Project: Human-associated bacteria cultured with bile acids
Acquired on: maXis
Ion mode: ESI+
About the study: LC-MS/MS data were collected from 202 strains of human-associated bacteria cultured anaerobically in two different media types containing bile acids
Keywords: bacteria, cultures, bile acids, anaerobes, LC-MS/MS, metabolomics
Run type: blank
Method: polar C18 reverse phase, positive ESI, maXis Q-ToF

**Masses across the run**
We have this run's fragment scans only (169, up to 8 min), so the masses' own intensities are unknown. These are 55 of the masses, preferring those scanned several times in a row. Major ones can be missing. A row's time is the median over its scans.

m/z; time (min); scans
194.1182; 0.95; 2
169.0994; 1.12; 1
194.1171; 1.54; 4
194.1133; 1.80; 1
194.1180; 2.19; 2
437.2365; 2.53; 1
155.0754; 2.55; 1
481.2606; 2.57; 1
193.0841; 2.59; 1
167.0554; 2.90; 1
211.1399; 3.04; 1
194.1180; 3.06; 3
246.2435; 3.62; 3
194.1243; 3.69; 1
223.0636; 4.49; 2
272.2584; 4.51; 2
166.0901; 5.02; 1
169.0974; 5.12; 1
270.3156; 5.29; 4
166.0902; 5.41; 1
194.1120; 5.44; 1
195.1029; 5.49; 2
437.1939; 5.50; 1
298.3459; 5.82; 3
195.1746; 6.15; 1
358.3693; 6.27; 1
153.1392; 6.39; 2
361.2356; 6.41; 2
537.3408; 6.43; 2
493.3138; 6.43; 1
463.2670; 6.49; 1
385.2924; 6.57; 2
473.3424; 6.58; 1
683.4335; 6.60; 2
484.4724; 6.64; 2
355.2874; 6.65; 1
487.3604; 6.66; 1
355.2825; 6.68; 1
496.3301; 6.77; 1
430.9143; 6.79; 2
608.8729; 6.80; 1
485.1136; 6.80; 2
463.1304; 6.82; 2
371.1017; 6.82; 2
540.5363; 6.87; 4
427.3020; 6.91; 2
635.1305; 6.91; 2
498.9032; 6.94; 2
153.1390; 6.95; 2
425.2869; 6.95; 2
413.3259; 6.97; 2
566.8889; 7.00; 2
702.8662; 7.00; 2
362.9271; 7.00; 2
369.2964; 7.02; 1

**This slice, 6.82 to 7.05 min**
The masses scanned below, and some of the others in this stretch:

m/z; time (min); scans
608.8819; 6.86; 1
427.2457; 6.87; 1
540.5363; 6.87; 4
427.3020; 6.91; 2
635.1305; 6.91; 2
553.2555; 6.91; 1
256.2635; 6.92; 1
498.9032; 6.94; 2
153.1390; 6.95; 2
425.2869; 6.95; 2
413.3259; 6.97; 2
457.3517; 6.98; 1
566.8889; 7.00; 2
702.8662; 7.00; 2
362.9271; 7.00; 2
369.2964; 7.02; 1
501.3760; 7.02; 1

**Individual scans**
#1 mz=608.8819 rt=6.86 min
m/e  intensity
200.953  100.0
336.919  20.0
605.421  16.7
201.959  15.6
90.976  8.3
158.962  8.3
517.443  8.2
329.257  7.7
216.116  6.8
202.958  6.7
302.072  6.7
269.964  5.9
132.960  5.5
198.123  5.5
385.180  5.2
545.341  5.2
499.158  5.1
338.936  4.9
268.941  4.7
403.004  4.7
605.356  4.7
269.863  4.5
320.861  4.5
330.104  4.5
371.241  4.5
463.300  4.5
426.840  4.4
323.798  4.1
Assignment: Likely inorganic or metal-containing ion. This scan alone may not settle the call. Confidence 0.78.

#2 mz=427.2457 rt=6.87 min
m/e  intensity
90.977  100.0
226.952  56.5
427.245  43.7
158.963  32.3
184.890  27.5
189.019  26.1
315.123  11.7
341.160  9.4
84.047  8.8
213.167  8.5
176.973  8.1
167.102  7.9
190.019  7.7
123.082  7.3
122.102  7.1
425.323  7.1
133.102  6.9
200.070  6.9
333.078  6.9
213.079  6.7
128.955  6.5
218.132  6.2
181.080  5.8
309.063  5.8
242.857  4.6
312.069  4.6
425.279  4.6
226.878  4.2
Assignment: Ion formula probably C24H36NaO5+. This scan alone may not settle the call. Some main peaks are unassigned, so the spectrum may be mixed.

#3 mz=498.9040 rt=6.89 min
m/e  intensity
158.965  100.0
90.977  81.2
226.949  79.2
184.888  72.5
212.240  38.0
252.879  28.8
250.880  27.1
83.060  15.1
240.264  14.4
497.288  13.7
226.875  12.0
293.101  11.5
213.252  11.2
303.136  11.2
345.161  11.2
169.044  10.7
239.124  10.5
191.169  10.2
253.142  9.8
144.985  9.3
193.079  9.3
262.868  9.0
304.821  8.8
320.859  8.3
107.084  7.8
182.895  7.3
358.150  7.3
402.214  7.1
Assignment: Likely salt cluster ion. This scan alone may not settle the call. Confidence 0.70.

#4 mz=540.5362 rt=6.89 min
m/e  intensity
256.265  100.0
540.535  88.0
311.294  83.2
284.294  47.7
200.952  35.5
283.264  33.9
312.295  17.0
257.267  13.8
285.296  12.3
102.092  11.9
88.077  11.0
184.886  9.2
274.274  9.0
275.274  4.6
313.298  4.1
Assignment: Ion formula C34H70NO3+; adduct and structure open.

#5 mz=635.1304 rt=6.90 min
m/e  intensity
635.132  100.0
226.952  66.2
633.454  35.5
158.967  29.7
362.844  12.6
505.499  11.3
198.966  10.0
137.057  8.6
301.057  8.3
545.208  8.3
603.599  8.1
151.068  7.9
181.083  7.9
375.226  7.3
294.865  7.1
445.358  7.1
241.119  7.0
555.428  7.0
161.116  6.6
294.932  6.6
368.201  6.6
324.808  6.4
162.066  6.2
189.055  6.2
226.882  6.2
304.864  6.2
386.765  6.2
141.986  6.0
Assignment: Likely inorganic or metal-containing ion. This scan alone may not settle the call. Confidence 0.77.

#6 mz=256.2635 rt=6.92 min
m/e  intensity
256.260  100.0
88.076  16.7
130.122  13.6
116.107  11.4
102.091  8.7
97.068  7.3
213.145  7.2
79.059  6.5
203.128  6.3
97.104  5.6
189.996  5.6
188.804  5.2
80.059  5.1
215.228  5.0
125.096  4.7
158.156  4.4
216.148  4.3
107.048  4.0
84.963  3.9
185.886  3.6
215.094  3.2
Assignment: Small ions: 116.107 C6H14NO+, 88.076 C4H10NO+.

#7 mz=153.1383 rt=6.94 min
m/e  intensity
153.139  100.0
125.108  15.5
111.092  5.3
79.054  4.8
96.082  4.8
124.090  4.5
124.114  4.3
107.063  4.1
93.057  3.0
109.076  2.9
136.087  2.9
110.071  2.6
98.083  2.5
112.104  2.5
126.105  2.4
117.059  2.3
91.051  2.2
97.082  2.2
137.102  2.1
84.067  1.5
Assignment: Ion formula C9H17N2+; adduct and structure open.

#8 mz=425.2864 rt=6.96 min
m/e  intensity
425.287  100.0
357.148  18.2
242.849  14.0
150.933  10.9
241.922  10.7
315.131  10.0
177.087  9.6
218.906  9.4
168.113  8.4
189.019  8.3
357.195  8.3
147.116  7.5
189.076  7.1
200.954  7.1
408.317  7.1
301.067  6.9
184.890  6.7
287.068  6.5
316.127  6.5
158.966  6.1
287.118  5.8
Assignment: Ion formula probably C22H42NaO6+. This scan alone may not settle the call.

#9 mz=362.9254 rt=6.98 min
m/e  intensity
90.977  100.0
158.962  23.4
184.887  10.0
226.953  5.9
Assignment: Likely salt cluster ion. Confidence 0.80.

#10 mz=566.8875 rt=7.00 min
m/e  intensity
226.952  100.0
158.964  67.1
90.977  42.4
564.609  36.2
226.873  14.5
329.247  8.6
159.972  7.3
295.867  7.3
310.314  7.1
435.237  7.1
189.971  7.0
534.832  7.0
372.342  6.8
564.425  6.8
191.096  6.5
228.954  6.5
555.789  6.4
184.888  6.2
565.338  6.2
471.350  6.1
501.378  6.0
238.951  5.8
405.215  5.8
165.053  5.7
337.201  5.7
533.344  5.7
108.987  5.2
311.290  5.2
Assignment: Likely salt cluster ion. This scan alone may not settle the call. Confidence 0.80.

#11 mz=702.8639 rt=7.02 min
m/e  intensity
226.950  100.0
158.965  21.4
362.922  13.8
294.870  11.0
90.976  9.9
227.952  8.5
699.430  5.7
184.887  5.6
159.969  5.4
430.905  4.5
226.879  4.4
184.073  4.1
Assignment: Likely salt cluster ion. Confidence 0.82.

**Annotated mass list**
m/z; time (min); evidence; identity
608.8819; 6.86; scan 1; probably an inorganic or metal-containing ion
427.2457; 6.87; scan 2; tentatively C24H36NaO5+ (the spectrum may be mixed)
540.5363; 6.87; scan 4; probably C34H70NO3+
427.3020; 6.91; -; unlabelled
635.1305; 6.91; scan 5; probably an inorganic or metal-containing ion
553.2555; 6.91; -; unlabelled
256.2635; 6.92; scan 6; unlabelled
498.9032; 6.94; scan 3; probably a salt cluster ion
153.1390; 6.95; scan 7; probably C9H17N2+
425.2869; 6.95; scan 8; tentatively C22H42NaO6+
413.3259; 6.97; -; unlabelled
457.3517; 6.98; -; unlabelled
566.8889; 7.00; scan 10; probably a salt cluster ion
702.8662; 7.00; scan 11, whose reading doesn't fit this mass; unlabelled
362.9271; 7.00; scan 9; probably a salt cluster ion
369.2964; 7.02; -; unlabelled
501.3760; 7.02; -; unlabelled